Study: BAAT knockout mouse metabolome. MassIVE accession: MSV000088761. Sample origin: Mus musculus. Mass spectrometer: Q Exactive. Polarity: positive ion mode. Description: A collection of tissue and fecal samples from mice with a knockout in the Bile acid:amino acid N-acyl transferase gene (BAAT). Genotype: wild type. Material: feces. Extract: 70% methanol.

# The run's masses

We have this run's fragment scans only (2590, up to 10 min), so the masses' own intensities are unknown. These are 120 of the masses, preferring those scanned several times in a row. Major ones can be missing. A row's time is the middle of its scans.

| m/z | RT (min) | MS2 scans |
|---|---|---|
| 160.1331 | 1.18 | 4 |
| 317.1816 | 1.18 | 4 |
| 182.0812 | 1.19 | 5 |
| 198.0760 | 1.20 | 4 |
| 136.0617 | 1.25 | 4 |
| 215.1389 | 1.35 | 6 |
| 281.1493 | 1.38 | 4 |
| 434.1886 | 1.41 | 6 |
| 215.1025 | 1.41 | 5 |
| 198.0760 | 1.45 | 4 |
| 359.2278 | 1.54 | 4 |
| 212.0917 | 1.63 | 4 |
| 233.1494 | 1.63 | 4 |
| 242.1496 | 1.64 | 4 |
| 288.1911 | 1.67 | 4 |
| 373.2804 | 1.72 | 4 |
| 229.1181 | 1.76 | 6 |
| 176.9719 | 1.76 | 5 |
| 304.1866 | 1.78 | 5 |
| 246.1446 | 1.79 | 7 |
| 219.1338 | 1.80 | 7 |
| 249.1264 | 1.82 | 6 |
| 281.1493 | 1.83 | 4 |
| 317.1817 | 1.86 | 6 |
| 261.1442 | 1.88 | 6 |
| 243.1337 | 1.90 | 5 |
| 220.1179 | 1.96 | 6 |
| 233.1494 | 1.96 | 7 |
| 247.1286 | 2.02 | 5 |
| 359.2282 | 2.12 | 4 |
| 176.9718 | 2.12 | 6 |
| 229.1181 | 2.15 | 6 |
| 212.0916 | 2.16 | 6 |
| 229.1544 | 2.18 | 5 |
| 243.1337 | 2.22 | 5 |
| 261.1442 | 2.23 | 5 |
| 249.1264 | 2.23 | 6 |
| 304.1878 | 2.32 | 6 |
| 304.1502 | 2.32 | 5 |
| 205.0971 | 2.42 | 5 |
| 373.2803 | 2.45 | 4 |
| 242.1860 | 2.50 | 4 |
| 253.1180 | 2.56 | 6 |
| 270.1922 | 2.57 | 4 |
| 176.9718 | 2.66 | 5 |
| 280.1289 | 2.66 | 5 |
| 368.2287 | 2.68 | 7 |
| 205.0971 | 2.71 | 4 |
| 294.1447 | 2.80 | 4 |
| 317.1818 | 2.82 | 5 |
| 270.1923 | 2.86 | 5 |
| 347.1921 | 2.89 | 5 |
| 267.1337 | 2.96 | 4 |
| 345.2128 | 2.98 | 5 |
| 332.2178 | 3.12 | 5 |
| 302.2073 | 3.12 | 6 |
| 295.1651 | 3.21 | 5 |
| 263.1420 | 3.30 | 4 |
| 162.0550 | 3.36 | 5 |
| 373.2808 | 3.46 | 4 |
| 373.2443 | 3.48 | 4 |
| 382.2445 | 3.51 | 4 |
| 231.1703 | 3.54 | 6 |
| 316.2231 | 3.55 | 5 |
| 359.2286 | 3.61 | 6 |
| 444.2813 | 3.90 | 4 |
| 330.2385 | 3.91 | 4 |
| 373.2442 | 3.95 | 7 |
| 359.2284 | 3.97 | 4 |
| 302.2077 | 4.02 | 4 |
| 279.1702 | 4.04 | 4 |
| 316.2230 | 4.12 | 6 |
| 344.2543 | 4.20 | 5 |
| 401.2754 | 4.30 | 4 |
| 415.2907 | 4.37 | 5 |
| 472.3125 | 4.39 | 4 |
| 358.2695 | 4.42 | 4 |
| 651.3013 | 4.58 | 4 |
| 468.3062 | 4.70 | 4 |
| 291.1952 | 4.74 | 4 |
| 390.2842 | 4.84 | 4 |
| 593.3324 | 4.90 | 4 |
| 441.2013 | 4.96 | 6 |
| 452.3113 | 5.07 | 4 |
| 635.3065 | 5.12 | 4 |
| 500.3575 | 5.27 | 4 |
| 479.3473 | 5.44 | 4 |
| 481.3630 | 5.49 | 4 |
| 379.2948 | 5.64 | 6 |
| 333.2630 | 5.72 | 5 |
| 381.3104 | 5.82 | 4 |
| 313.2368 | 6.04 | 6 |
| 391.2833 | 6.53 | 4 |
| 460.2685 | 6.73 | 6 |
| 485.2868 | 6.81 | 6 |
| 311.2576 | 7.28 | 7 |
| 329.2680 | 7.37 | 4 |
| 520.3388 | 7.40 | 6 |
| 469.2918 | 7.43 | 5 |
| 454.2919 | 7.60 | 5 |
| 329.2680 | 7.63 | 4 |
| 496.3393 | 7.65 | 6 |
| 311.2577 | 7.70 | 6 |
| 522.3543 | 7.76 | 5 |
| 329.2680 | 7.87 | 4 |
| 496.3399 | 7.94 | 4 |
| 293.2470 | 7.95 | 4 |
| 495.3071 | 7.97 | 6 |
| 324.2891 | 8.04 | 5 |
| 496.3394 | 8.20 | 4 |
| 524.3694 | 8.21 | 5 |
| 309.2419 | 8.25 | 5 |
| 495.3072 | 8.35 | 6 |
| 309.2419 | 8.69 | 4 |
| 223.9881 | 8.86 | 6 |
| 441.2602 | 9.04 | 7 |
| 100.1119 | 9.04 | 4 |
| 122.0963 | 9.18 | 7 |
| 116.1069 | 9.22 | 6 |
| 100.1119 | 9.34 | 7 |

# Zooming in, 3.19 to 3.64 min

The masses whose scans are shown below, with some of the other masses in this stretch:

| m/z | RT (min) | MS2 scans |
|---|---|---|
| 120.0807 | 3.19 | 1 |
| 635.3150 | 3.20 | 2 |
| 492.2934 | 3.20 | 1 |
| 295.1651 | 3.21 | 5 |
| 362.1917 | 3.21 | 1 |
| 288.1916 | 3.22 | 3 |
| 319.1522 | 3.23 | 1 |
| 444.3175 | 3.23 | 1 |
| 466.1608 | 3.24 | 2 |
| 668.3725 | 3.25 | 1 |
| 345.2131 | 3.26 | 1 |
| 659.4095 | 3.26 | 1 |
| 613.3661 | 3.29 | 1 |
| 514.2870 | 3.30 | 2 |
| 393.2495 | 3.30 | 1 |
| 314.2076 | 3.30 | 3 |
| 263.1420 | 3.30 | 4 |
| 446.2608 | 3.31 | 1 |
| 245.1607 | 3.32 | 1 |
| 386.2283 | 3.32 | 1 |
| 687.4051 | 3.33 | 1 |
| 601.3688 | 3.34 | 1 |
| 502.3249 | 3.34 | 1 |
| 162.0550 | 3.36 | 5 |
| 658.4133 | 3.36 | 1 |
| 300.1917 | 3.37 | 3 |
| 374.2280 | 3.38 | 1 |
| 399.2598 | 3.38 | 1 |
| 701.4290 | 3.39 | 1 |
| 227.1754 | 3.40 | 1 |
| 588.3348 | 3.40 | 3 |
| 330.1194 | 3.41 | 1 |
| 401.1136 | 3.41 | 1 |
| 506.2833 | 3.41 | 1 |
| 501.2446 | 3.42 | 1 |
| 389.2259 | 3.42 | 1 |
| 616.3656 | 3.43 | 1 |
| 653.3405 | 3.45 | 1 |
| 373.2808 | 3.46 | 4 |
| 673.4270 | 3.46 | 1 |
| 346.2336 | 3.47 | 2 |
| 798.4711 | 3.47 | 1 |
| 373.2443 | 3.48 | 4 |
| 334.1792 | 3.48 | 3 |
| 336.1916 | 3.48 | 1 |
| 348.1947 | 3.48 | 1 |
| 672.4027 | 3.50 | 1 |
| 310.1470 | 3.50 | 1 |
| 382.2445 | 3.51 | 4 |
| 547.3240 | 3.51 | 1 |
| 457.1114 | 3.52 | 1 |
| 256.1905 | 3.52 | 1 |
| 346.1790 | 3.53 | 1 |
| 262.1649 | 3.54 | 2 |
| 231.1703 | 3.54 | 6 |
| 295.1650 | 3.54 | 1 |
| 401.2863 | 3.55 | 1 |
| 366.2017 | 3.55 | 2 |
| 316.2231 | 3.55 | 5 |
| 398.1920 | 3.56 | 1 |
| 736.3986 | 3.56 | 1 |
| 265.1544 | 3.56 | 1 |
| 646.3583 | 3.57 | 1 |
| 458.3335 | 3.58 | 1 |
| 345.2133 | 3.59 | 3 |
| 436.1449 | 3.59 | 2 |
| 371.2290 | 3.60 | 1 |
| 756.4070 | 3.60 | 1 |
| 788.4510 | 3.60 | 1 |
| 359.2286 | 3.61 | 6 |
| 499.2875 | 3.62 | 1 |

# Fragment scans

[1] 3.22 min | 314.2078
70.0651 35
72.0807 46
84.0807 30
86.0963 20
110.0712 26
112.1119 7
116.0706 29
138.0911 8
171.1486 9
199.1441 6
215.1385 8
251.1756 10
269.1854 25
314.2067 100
Ion formula probably C15H28N3O4+. A better scan would help confirm this. Estimated probability 0.83.
Peak formulas, by exact mass: 314.2067 = precursor | 269.1854 = C14H25N2O3+ loss of CH3NO | 251.1756 = C14H23N2O2+ loss of CH5NO2 | 215.1385 = C10H19N2O3+ loss of C5H9NO | 199.1441 = C10H19N2O2+ | 171.1486 = C9H19N2O+ | 138.0911 = C8H12NO+ | 116.0706 = C5H10NO2+ | 112.1119 = C7H14N+ | 110.0712 = C5H8N3+ | 86.0963 = C5H12N+ | 84.0807 = C5H10N+ | 72.0807 = C4H10N+ | 70.0651 = C4H8N+

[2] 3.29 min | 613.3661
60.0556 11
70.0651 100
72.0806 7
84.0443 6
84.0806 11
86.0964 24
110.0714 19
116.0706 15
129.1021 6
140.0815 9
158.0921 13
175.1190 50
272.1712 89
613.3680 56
Ion formula probably C27H49N8O8+. Estimated probability 0.53.
Peak formulas, by exact mass: 613.3680 = precursor | 272.1712 = C11H22N5O3+ | 175.1190 = C6H15N4O2+ | 158.0921 = C6H12N3O2+ | 140.0815 = C6H10N3O+ | 129.1021 = C6H13N2O+ | 116.0706 = C5H10NO2+ | 110.0714 = C5H8N3+ | 86.0964 = C5H12N+ | 84.0806 = C5H10N+ | 84.0443 = C4H6NO+ | 72.0806 = C4H10N+ | 70.0651 = C4H8N+

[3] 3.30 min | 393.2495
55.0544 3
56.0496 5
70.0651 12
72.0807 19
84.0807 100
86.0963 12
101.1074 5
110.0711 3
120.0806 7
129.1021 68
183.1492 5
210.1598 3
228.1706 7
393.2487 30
Likely Val-Lys-Phe, CC(C)C(N)C(=O)NC(CCCCN)C(=O)NC(Cc1ccccc1)C(=O)O or a close isomer (C20H32N4O4, [M+H]+). Estimated probability 0.72.
Peak formulas, by exact mass: 393.2487 = precursor | 228.1706 = C11H22N3O2+ | 183.1492 = C10H19N2O+ | 129.1021 = C6H13N2O+ | 120.0806 = C8H10N+ | 101.1074 = C5H13N2+ | 86.0963 = C5H12N+ | 84.0807 = C5H10N+ | 72.0807 = C4H10N+ | 70.0651 = C4H8N+ | 56.0496 = C3H6N+

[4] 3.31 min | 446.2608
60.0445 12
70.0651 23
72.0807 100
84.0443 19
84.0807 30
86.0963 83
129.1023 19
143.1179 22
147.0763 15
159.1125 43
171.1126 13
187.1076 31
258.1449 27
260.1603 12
Ion C19H36N5O7+, likely [M+H]+ of C19H35N5O7; structure open. A better scan would help confirm this. Estimated probability 0.91.
Peak formulas, by exact mass: 260.1603 = C11H22N3O4+ | 258.1449 = C11H20N3O4+ | 187.1076 = C8H15N2O3+ | 171.1126 = C8H15N2O2+ | 159.1125 = C7H15N2O2+ | 147.0763 = C5H11N2O3+ | 143.1179 = C7H15N2O+ | 129.1023 = C6H13N2O+ | 86.0963 = C5H12N+ | 84.0807 = C5H10N+ | 84.0443 = C4H6NO+ | 72.0807 = C4H10N+ | 70.0651 = C4H8N+ | 60.0445 = C2H6NO+

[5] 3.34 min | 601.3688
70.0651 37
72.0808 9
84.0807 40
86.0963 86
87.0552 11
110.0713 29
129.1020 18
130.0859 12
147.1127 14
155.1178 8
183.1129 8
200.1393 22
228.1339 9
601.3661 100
Ion C26H49N8O8+, likely [M+H]+ of C26H48N8O8; structure open. Estimated probability 0.82.
Peak formulas, by exact mass: 601.3661 = precursor | 228.1339 = C10H18N3O3+ | 200.1393 = C9H18N3O2+ | 183.1129 = C9H15N2O2+ | 155.1178 = C8H15N2O+ | 147.1127 = C6H15N2O2+ | 130.0859 = C6H12NO2+ | 129.1020 = C6H13N2O+ | 110.0713 = C5H8N3+ | 87.0552 = C3H7N2O+ | 86.0963 = C5H12N+ | 84.0807 = C5H10N+ | 72.0808 = C4H10N+ | 70.0651 = C4H8N+

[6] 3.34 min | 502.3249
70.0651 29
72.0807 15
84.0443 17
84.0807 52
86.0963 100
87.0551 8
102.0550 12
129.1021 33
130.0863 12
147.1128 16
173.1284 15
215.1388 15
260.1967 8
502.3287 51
Fragments with one fitting formula: 173.1284 C8H17N2O2+, 147.1128 C6H15N2O2+, 130.0863 C6H12NO2+, 129.1021 C6H13N2O+, 102.0550 C4H8NO2+, 87.0551 C3H7N2O+, 86.0963 C5H12N+, 84.0807 C5H10N+, 84.0443 C4H6NO+, 72.0807 C4H10N+, 70.0651 C4H8N+. Possible markers: 86.0963 (leucine or isoleucine immonium), 84.0807 (lysine or pipecolate immonium), 84.0443 (glutamate or glutamine fragment). Ranked ion formulas (unconfirmed): C28H44N3O5+, score 0.25.

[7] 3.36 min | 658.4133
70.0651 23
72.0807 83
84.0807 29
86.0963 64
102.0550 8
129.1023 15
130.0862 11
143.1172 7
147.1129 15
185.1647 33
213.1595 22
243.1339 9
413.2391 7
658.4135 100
Fragments with one fitting formula: 147.1129 C6H15N2O2+, 130.0862 C6H12NO2+, 129.1023 C6H13N2O+, 102.0550 C4H8NO2+, 86.0963 C5H12N+, 84.0807 C5H10N+, 72.0807 C4H10N+, 70.0651 C4H8N+. Possible markers: 86.0963 (leucine or isoleucine immonium), 84.0807 (lysine or pipecolate immonium), 70.0651 (proline immonium). Ranked ion formulas (unconfirmed): C30H56N7O9+, score 0.11.

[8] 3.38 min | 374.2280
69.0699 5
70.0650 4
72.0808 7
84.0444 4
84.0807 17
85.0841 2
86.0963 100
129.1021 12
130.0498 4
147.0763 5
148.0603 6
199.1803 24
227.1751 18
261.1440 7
Tentatively Ile-Ile-Glu, CCC(C)C(N)C(=O)NC(C(=O)NC(CCC(=O)O)C(=O)O)C(C)CC or a related isomer (C17H31N3O6, [M+H]+). Estimated probability 0.51.
Peak formulas, by exact mass: 261.1440 = C11H21N2O5+ | 227.1751 = C12H23N2O2+ | 199.1803 = C11H23N2O+ | 148.0603 = C5H10NO4+ | 147.0763 = C5H11N2O3+ | 130.0498 = C5H8NO3+ | 129.1021 = C6H13N2O+ | 86.0963 = C5H12N+ | 84.0807 = C5H10N+ | 72.0808 = C4H10N+ | 69.0699 = C5H9+
Chance of each structure for C17H31N3O6 [M+H]+: Ile-Ile-Glu, CCC(C)C(N)C(=O)NC(C(=O)NC(CCC(=O)O)C(=O)O)C(C)CC 0.17 | Leu-Leu-Glu, CC(C)CC(N)C(=O)NC(CC(C)C)C(=O)NC(CCC(=O)O)C(=O)O 0.10 | Ile-Leu-Glu, CCC(C)C(N)C(=O)NC(CC(C)C)C(=O)NC(CCC(=O)O)C(=O)O 0.07 | Leu-Ile-Glu, CCC(C)C(NC(=O)C(N)CC(C)C)C(=O)NC(CCC(=O)O)C(=O)O 0.05 | something else 0.61

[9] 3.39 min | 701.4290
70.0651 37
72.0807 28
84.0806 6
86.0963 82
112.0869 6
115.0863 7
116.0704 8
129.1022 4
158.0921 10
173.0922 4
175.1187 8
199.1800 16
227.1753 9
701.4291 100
Fragments with one fitting formula: 158.0921 C6H12N3O2+, 116.0704 C5H10NO2+, 115.0863 C5H11N2O+, 112.0869 C5H10N3+, 86.0963 C5H12N+, 84.0806 C5H10N+, 72.0807 C4H10N+, 70.0651 C4H8N+. Possible markers: 86.0963 (leucine or isoleucine immonium), 70.0651 (proline immonium).

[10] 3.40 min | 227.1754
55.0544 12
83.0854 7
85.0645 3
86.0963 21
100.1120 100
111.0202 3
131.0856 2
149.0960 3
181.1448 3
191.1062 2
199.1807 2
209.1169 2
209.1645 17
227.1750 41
Ion formula probably C12H23N2O2+. Estimated probability 0.86.
Peak formulas, by exact mass: 227.1750 = precursor | 209.1645 = C12H21N2O+ loss of H2O | 100.1120 = C6H14N+ | 86.0963 = C5H12N+ | 83.0854 = C6H11+ | 55.0544 = C4H7+

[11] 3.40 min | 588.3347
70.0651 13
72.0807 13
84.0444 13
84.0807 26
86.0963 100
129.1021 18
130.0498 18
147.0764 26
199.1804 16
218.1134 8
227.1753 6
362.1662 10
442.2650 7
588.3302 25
Ion C25H46N7O9+, likely [M+H]+ of C25H45N7O9; structure open. Estimated probability 0.89.
Peak formulas, by exact mass: 588.3302 = precursor | 442.2650 = C20H36N5O6+ | 362.1662 = C13H24N5O7+ | 227.1753 = C12H23N2O2+ | 218.1134 = C8H16N3O4+ | 199.1804 = C11H23N2O+ | 147.0764 = C5H11N2O3+ | 130.0498 = C5H8NO3+ | 129.1021 = C6H13N2O+ | 86.0963 = C5H12N+ | 84.0807 = C5H10N+ | 84.0444 = C4H6NO+ | 72.0807 = C4H10N+ | 70.0651 = C4H8N+

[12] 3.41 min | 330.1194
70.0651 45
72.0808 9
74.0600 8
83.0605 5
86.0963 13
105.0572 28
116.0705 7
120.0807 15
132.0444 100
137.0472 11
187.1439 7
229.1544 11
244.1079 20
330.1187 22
Ion C15H16N5O4+, likely [M+H]+ of C15H15N5O4; structure open. Estimated probability 0.76.
Peak formulas, by exact mass: 330.1187 = precursor | 244.1079 = C13H14N3O2+ loss of C2H2N2O2 | 137.0472 = C7H7NO2+• | 132.0444 = C8H6NO+ | 120.0807 = C8H10N+ | 116.0705 = C5H10NO2+ | 105.0572 = C7H7N+• | 83.0605 = C4H7N2+ | 74.0600 = C3H8NO+ | 72.0808 = C4H10N+ | 70.0651 = C4H8N+

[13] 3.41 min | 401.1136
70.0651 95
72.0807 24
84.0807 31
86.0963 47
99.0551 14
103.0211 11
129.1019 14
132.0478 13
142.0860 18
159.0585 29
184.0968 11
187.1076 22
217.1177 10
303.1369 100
Tentatively S-acetylphosphopantotheine, CC(=O)SCCNC(=O)CCNC(=O)C(O)C(C)(C)COP(=O)(O)O (C13H25N2O8PS, [M+H]+). Estimated probability 0.56. Likely class: Carboxylic acids and derivatives.
Peak formulas, by exact mass: 303.1369 = C13H23N2O4S+ loss of H3PO4 | 187.1076 = C8H15N2O3+ | 184.0968 = C9H14NO3+ | 159.0585 = C6H11N2OS+ | 142.0860 = C7H12NO2+ | 132.0478 = C5H10NOS+ | 129.1019 = C6H13N2O+ | 103.0211 = C4H7OS+ | 99.0551 = C4H7N2O+ | 86.0963 = C5H12N+ | 84.0807 = C5H10N+ | 72.0807 = C4H10N+ | 70.0651 = C4H8N+
Chance of each structure for C13H25N2O8PS [M+H]+: S-acetylphosphopantotheine, CC(=O)SCCNC(=O)CCNC(=O)C(O)C(C)(C)COP(=O)(O)O 0.56 | something else 0.44

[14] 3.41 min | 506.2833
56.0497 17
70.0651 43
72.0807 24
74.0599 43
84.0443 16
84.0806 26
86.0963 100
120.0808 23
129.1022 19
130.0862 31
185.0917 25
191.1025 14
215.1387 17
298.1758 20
Ion formula probably C21H40N5O9+. Estimated probability 0.65.
Peak formulas, by exact mass: 298.1758 = C14H24N3O4+ | 215.1387 = C10H19N2O3+ | 191.1025 = C7H15N2O4+ | 185.0917 = C8H13N2O3+ | 130.0862 = C6H12NO2+ | 129.1022 = C6H13N2O+ | 120.0808 = C8H10N+ | 86.0963 = C5H12N+ | 84.0806 = C5H10N+ | 84.0443 = C4H6NO+ | 74.0599 = C3H8NO+ | 72.0807 = C4H10N+ | 70.0651 = C4H8N+ | 56.0497 = C3H6N+
Chance of each structure for C21H39N5O9 [M+H]+: CC(C)CC(NC(=O)C(NC(=O)C(N)C(C)O)C(C)O)C(=O)NC(C(=O)NC(C)C(=O)O)C(C)O (in silico) 0.11 | something else 0.89

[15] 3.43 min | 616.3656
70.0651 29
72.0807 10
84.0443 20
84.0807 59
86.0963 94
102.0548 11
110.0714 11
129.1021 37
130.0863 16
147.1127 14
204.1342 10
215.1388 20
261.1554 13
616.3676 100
Ion C27H50N7O9+, likely [M+H]+ of C27H49N7O9; structure open. Estimated probability 0.75.
Peak formulas, by exact mass: 616.3676 = precursor | 261.1554 = C10H21N4O4+ | 215.1388 = C10H19N2O3+ | 204.1342 = C8H18N3O3+ | 147.1127 = C6H15N2O2+ | 130.0863 = C6H12NO2+ | 129.1021 = C6H13N2O+ | 110.0714 = C5H8N3+ | 102.0548 = C4H8NO2+ | 86.0963 = C5H12N+ | 84.0807 = C5H10N+ | 84.0443 = C4H6NO+ | 72.0807 = C4H10N+ | 70.0651 = C4H8N+

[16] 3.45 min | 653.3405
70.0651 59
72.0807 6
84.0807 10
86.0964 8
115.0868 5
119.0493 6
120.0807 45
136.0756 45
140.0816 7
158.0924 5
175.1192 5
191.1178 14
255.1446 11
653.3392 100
Fragments with one fitting formula: 158.0924 C6H12N3O2+, 140.0816 C6H10N3O+, 136.0756 C8H10NO+, 120.0807 C8H10N+, 115.0868 C5H11N2O+, 86.0964 C5H12N+, 84.0807 C5H10N+, 72.0807 C4H10N+, 70.0651 C4H8N+. Possible markers: 136.0756 (tyrosine immonium), 120.0807 (phenylalanine immonium), 84.0807 (lysine or pipecolate immonium).

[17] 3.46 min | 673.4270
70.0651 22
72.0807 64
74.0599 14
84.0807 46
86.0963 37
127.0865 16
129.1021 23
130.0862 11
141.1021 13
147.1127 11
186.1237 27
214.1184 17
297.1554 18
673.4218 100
Fragments with one fitting formula: 147.1127 C6H15N2O2+, 141.1021 C7H13N2O+, 130.0862 C6H12NO2+, 129.1021 C6H13N2O+, 127.0865 C6H11N2O+, 86.0963 C5H12N+, 84.0807 C5H10N+, 74.0599 C3H8NO+, 72.0807 C4H10N+, 70.0651 C4H8N+. Possible markers: 86.0963 (leucine or isoleucine immonium), 84.0807 (lysine or pipecolate immonium), 70.0651 (proline immonium). Ranked ion formulas (unconfirmed): C35H57N6O7+, score 0.12.

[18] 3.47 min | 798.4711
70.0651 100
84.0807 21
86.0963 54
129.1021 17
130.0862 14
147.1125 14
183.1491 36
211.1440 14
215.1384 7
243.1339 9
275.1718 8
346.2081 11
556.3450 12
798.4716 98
Fragments with one fitting formula: 147.1125 C6H15N2O2+, 130.0862 C6H12NO2+, 129.1021 C6H13N2O+, 86.0963 C5H12N+, 84.0807 C5H10N+, 70.0651 C4H8N+. Possible markers: 86.0963 (leucine or isoleucine immonium), 84.0807 (lysine or pipecolate immonium), 70.0651 (proline immonium).

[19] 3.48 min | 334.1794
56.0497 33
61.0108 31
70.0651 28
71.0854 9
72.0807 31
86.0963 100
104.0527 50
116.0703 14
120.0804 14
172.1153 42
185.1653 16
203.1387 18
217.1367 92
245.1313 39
Tentatively Met-Leu-Ala, CSCCC(N)C(=O)NC(CC(C)C)C(=O)NC(C)C(=O)O or a related isomer (C14H27N3O4S, [M+H]+). Estimated probability 0.51.
Peak formulas, by exact mass: 245.1313 = C11H21N2O2S+ loss of C3H7NO2 | 217.1367 = C10H21N2OS+ | 203.1387 = C9H19N2O3+ | 185.1653 = C10H21N2O+ | 172.1153 = C9H18NS+ | 120.0804 = C8H10N+ | 116.0703 = C5H10NO2+ | 104.0527 = C4H10NS+ | 86.0963 = C5H12N+ | 72.0807 = C4H10N+ | 71.0854 = C5H11+ | 70.0651 = C4H8N+ | 61.0108 = C2H5S+ | 56.0497 = C3H6N+
Chance of each structure for C14H27N3O4S [M+H]+: Met-Leu-Ala, CSCCC(N)C(=O)NC(CC(C)C)C(=O)NC(C)C(=O)O 0.13 | Met-Ile-Ala, CCC(C)C(NC(=O)C(N)CCSC)C(=O)NC(C)C(=O)O 0.09 | something else 0.78

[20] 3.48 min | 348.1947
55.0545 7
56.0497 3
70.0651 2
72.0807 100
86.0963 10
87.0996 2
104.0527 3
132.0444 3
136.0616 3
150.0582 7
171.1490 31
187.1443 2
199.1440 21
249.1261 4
Tentatively Val-Val-Met, CSCCC(NC(=O)C(NC(=O)C(N)C(C)C)C(C)C)C(=O)O or a related isomer (C15H29N3O4S, [M+H]+). Estimated probability 0.55.
Peak formulas, by exact mass: 199.1440 = C10H19N2O2+ | 171.1490 = C9H19N2O+ | 150.0582 = C5H12NO2S+ | 86.0963 = C5H12N+ | 72.0807 = C4H10N+ | 55.0545 = C4H7+

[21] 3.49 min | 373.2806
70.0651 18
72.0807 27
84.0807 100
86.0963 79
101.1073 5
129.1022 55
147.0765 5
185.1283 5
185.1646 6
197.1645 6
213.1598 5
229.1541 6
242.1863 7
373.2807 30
Tentatively Leu-Lys-Leu, CC(C)CC(N)C(=O)NC(CCCCN)C(=O)NC(CC(C)C)C(=O)O or a related isomer (C18H36N4O4, [M+H]+). Estimated probability 0.52.
Peak formulas, by exact mass: 373.2807 = precursor | 242.1863 = C12H24N3O2+ | 229.1541 = C11H21N2O3+ | 213.1598 = C11H21N2O2+ | 197.1645 = C11H21N2O+ | 185.1646 = C10H21N2O+ | 185.1283 = C9H17N2O2+ | 147.0765 = C5H11N2O3+ | 129.1022 = C6H13N2O+ | 101.1073 = C5H13N2+ | 86.0963 = C5H12N+ | 84.0807 = C5H10N+ | 72.0807 = C4H10N+ | 70.0651 = C4H8N+

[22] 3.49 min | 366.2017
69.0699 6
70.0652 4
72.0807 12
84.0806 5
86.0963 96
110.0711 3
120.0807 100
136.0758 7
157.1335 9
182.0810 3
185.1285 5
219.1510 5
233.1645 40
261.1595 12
Tentatively Phe-Leu-Ser, CC(C)CC(NC(=O)C(N)Cc1ccccc1)C(=O)NC(CO)C(=O)O or a related isomer (C18H27N3O5, [M+H]+). Estimated probability 0.53.
Peak formulas, by exact mass: 261.1595 = C15H21N2O2+ | 233.1645 = C14H21N2O+ | 185.1285 = C9H17N2O2+ | 157.1335 = C8H17N2O+ | 136.0758 = C8H10NO+ | 120.0807 = C8H10N+ | 86.0963 = C5H12N+ | 84.0806 = C5H10N+ | 72.0807 = C4H10N+ | 70.0652 = C4H8N+ | 69.0699 = C5H9+
Chance of each structure for C18H27N3O5 [M+H]+: Phe-Ile-Ser, CCC(C)C(NC(=O)C(N)Cc1ccccc1)C(=O)NC(CO)C(=O)O 0.17 | Phe-Leu-Ser, CC(C)CC(NC(=O)C(N)Cc1ccccc1)C(=O)NC(CO)C(=O)O 0.17 | Leu-Phe-Ser, CC(C)CC(N)C(=O)NC(Cc1ccccc1)C(=O)NC(CO)C(=O)O 0.03 | something else 0.63

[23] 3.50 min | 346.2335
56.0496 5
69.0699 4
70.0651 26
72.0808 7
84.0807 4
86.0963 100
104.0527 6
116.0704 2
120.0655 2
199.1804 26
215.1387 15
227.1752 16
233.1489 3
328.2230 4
Tentatively Leu-Leu-Thr, CC(C)CC(N)C(=O)NC(CC(C)C)C(=O)NC(C(=O)O)C(C)O or a related isomer (C16H31N3O5, [M+H]+). Estimated probability 0.50.
Peak formulas, by exact mass: 328.2230 = C16H30N3O4+ loss of H2O | 227.1752 = C12H23N2O2+ | 215.1387 = C10H19N2O3+ | 199.1804 = C11H23N2O+ | 86.0963 = C5H12N+ | 84.0807 = C5H10N+ | 72.0808 = C4H10N+ | 70.0651 = C4H8N+ | 69.0699 = C5H9+ | 56.0496 = C3H6N+

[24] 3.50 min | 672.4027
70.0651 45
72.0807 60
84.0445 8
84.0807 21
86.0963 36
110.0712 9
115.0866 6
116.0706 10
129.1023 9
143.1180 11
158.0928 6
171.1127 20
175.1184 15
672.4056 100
Fragments with one fitting formula: 171.1127 C8H15N2O2+, 143.1180 C7H15N2O+, 129.1023 C6H13N2O+, 116.0706 C5H10NO2+, 115.0866 C5H11N2O+, 110.0712 C5H8N3+, 86.0963 C5H12N+, 84.0807 C5H10N+, 84.0445 C4H6NO+, 72.0807 C4H10N+, 70.0651 C4H8N+. Possible markers: 86.0963 (leucine or isoleucine immonium), 84.0807 (lysine or pipecolate immonium), 70.0651 (proline immonium).

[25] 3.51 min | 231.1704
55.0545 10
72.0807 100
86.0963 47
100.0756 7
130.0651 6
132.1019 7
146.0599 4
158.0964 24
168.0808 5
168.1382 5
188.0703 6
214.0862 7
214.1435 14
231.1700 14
Ion C11H23N2O3+, likely [M+H]+ of C11H22N2O3; structure open. Estimated probability 0.99. Likely class: Carboxylic acids and derivatives.
Peak formulas, by exact mass: 231.1700 = precursor | 214.1435 = C11H20NO3+ loss of NH3 | 168.1382 = C10H18NO+ loss of CH5NO2 | 132.1019 = C6H14NO2+ loss of C5H9NO | 100.0756 = C5H10NO+ | 86.0963 = C5H12N+ | 72.0807 = C4H10N+ | 55.0545 = C4H7+
Chance of each structure for C11H22N2O3 [M+H]+: Valylleucine, CC(C)CC(NC(=O)C(N)C(C)C)C(=O)O 0.20 | ValylIsoleucine, CCC(C)C(NC(=O)C(N)C(C)C)C(=O)O 0.08 | 2-(5-aminopentanoylamino)-4-methylpentanoic acid, CC(C)CC(NC(=O)CCCCN)C(=O)O 0.05 | something else 0.67

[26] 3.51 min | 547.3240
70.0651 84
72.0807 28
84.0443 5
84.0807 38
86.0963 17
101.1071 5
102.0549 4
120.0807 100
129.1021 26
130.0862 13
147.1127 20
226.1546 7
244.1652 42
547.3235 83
Fragments with one fitting formula: 147.1127 C6H15N2O2+, 130.0862 C6H12NO2+, 129.1021 C6H13N2O+, 120.0807 C8H10N+, 86.0963 C5H12N+, 84.0807 C5H10N+, 84.0443 C4H6NO+, 72.0807 C4H10N+, 70.0651 C4H8N+. Possible markers: 120.0807 (phenylalanine immonium), 86.0963 (leucine or isoleucine immonium), 84.0807 (lysine or pipecolate immonium).

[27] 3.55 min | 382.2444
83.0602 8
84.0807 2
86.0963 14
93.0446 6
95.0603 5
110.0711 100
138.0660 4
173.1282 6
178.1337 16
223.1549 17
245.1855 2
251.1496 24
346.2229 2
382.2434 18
Ion C18H32N5O4+, likely [M+H]+ of C18H31N5O4; structure open. Estimated probability 0.97.
Peak formulas, by exact mass: 382.2434 = precursor | 251.1496 = C12H19N4O2+ | 223.1549 = C11H19N4O+ | 178.1337 = C10H16N3+ | 173.1282 = C8H17N2O2+ | 110.0711 = C5H8N3+ | 95.0603 = C5H7N2+ | 93.0446 = C5H5N2+ | 86.0963 = C5H12N+ | 83.0602 = C4H7N2+
Chance of each structure for C18H31N5O4 [M+H]+: CC(C)CC(N)C(=O)NC(Cc1cnc[nH]1)C(=O)NC(CC(C)C)C(=O)O 0.15 | CCC(C)C(NC(=O)C(Cc1cnc[nH]1)NC(=O)C(N)CC(C)C)C(=O)O 0.09 | CCC(C)C(N)C(=O)NC(Cc1cnc[nH]1)C(=O)NC(CC(C)C)C(=O)O 0.05 | CCC(C)C(N)C(=O)NC(Cc1cnc[nH]1)C(=O)NC(C(=O)O)C(C)CC 0.04 | something else 0.67

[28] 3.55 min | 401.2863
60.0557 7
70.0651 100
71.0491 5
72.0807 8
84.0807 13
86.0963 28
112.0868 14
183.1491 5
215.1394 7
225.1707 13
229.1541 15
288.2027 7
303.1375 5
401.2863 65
Ion C18H37N6O4+, likely [M+H]+ of C18H36N6O4; structure open. Estimated probability 0.96.
Peak formulas, by exact mass: 401.2863 = precursor | 288.2027 = C12H26N5O3+ | 229.1541 = C11H21N2O3+ | 225.1707 = C11H21N4O+ | 215.1394 = C10H19N2O3+ | 183.1491 = C10H19N2O+ | 112.0868 = C5H10N3+ | 86.0963 = C5H12N+ | 84.0807 = C5H10N+ | 72.0807 = C4H10N+ | 71.0491 = C4H7O+ | 70.0651 = C4H8N+
Chance of each structure for C18H36N6O4 [M+H]+: Arg-Ile-Ile, CCC(C)C(NC(=O)C(NC(=O)C(N)CCCN=C(N)N)C(C)CC)C(=O)O 0.08 | Arg-Ile-Leu, CCC(C)C(NC(=O)C(N)CCCN=C(N)N)C(=O)NC(CC(C)C)C(=O)O 0.04 | Arg-Leu-Ile, CCC(C)C(NC(=O)C(CC(C)C)NC(=O)C(N)CCCN=C(N)N)C(=O)O 0.04 | something else 0.84

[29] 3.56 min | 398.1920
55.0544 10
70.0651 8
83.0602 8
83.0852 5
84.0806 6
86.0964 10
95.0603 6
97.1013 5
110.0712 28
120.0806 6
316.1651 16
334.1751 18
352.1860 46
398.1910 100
Ion formula probably C18H28N3O7+. Estimated probability 0.52.
Peak formulas, by exact mass: 398.1910 = precursor | 352.1860 = C17H26N3O5+ loss of CH2O2 | 334.1751 = C17H24N3O4+ loss of CH2O2 + H2O | 316.1651 = C17H22N3O3+ | 120.0806 = C8H10N+ | 110.0712 = C5H8N3+ | 97.1013 = C7H13+ | 95.0603 = C5H7N2+ | 86.0964 = C5H12N+ | 84.0806 = C5H10N+ | 83.0852 = C6H11+ | 83.0602 = C4H7N2+ | 70.0651 = C4H8N+ | 55.0544 = C4H7+

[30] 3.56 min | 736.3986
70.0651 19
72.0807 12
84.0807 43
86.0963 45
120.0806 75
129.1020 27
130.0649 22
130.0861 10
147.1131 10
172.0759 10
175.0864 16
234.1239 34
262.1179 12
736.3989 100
Ion C33H54N9O10+, likely [M+H]+ of C33H53N9O10; structure open. Estimated probability 0.85. Likely class: Polypeptides.
Peak formulas, by exact mass: 736.3989 = precursor | 262.1179 = C13H16N3O3+ | 234.1239 = C12H16N3O2+ | 175.0864 = C10H11N2O+ | 172.0759 = C11H10NO+ | 147.1131 = C6H15N2O2+ | 130.0861 = C6H12NO2+ | 130.0649 = C9H8N+ | 129.1020 = C6H13N2O+ | 120.0806 = C8H10N+ | 86.0963 = C5H12N+ | 84.0807 = C5H10N+ | 72.0807 = C4H10N+ | 70.0651 = C4H8N+
Chance of each structure for C33H53N9O10 [M+H]+: CC(C)CC(NC(=O)C(Cc1ccccc1)NC(=O)C(N)CC(N)=O)C(=O)NC(C)C(=O)NCC(=O)NC(CO)C(=O)NC(CCCCN)C(=O)O (in silico) 0.16 | something else 0.84

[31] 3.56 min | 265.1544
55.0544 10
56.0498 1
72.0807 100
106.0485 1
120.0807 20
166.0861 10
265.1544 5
Likely Valylphenylalanine, CC(C)C(N)C(=O)NC(Cc1ccccc1)C(=O)O or a close isomer (C14H20N2O3, [M+H]+). Estimated probability 0.77.
Peak formulas, by exact mass: 265.1544 = precursor | 166.0861 = C9H12NO2+ loss of C5H9NO | 120.0807 = C8H10N+ | 72.0807 = C4H10N+ | 55.0544 = C4H7+

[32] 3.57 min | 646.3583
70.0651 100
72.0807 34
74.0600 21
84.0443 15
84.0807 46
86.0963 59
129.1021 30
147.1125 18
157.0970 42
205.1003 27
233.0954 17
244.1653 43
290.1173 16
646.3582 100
Fragments with one fitting formula: 157.0970 C7H13N2O2+, 147.1125 C6H15N2O2+, 129.1021 C6H13N2O+, 86.0963 C5H12N+, 84.0807 C5H10N+, 84.0443 C4H6NO+, 74.0600 C3H8NO+, 72.0807 C4H10N+, 70.0651 C4H8N+. Possible markers: 86.0963 (leucine or isoleucine immonium), 84.0807 (lysine or pipecolate immonium), 70.0651 (proline immonium). Ranked ion formulas (unconfirmed): C36H48N5O6+, score 0.09.

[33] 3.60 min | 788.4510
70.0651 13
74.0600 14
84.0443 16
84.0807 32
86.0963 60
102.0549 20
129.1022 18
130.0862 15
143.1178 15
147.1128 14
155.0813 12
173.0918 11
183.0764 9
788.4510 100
Fragments with one fitting formula: 173.0918 C7H13N2O3+, 155.0813 C7H11N2O2+, 147.1128 C6H15N2O2+, 143.1178 C7H15N2O+, 130.0862 C6H12NO2+, 129.1022 C6H13N2O+, 102.0549 C4H8NO2+, 86.0963 C5H12N+, 84.0807 C5H10N+, 84.0443 C4H6NO+, 74.0600 C3H8NO+, 70.0651 C4H8N+. Possible markers: 86.0963 (leucine or isoleucine immonium), 84.0807 (lysine or pipecolate immonium), 84.0443 (glutamate or glutamine fragment).

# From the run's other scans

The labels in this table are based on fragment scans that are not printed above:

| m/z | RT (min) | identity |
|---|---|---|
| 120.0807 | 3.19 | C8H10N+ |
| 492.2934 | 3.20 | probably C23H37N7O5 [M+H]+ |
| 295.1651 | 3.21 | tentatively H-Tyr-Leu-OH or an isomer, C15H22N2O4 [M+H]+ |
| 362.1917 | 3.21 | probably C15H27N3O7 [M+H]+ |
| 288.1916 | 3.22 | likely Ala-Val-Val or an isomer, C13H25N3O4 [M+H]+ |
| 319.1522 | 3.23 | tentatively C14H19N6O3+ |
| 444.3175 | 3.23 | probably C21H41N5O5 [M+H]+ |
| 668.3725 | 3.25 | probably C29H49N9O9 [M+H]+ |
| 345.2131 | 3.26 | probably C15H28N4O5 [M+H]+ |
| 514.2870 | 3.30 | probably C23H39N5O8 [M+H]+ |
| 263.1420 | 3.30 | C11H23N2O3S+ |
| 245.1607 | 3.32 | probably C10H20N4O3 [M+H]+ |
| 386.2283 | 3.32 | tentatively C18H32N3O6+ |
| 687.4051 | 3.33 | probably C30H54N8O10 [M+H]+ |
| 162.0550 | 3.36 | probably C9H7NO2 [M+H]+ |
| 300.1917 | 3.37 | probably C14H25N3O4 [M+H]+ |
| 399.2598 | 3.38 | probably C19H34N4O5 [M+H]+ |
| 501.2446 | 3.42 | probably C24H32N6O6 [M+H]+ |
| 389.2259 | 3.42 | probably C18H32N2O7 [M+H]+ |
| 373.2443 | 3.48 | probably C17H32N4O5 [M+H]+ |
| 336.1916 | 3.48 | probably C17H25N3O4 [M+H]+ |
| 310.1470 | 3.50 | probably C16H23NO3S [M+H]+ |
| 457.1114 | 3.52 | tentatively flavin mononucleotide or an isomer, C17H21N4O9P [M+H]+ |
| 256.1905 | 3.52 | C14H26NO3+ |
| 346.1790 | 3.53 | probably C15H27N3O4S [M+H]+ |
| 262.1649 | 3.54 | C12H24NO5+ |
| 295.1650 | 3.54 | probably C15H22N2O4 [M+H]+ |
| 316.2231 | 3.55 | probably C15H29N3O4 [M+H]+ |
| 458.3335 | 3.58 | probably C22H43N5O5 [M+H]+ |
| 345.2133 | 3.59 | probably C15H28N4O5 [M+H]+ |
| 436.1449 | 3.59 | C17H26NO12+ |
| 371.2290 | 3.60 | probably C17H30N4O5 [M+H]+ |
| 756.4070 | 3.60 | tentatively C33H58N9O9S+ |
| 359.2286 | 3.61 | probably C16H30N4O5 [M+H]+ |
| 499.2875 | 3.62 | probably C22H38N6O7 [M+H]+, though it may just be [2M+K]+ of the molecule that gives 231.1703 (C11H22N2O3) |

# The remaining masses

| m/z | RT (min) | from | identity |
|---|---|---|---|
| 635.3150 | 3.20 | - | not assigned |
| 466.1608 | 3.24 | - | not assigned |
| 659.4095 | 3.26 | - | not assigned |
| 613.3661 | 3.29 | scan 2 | tentatively C27H49N8O8+ |
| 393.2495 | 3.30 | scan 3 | likely Val-Lys-Phe or an isomer, C20H32N4O4 [M+H]+ |
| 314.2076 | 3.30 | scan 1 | tentatively C15H28N3O4+ |
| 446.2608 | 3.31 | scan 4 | probably C19H35N5O7 [M+H]+ |
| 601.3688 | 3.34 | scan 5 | probably C26H48N8O8 [M+H]+ |
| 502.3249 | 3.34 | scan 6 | not assigned |
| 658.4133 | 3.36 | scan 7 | not assigned |
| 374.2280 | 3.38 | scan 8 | tentatively Ile-Ile-Glu or an isomer, C17H31N3O6 [M+H]+ |
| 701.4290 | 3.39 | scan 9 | not assigned |
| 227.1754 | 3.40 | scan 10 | tentatively C12H23N2O2+ |
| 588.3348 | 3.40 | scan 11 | probably C25H45N7O9 [M+H]+ |
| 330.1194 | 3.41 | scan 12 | probably C15H15N5O4 [M+H]+ |
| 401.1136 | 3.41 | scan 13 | tentatively S-acetylphosphopantotheine, C13H25N2O8PS [M+H]+ |
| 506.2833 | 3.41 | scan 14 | tentatively C21H40N5O9+ |
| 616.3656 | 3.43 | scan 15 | probably C27H49N7O9 [M+H]+ |
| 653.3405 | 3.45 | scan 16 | not assigned |
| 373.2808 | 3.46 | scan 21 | tentatively Leu-Lys-Leu or an isomer, C18H36N4O4 [M+H]+ |
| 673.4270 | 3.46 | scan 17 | not assigned |
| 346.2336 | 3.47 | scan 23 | tentatively Leu-Leu-Thr or an isomer, C16H31N3O5 [M+H]+ |
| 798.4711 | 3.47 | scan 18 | not assigned |
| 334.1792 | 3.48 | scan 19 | tentatively Met-Leu-Ala or an isomer, C14H27N3O4S [M+H]+ |
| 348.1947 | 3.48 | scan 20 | tentatively Val-Val-Met or an isomer, C15H29N3O4S [M+H]+ |
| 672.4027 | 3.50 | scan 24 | not assigned |
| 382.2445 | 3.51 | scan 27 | probably C18H31N5O4 [M+H]+ |
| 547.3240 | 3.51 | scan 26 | not assigned |
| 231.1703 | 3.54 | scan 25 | probably C11H22N2O3 [M+H]+ |
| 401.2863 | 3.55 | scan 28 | probably C18H36N6O4 [M+H]+ |
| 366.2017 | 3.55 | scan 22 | tentatively Phe-Leu-Ser or an isomer, C18H27N3O5 [M+H]+ |
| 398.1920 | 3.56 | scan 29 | tentatively C18H28N3O7+ |
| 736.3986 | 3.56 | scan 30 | probably C33H53N9O10 [M+H]+ |
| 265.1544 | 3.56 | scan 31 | likely Valylphenylalanine or an isomer, C14H20N2O3 [M+H]+ |
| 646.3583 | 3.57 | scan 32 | not assigned |
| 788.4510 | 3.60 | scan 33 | not assigned |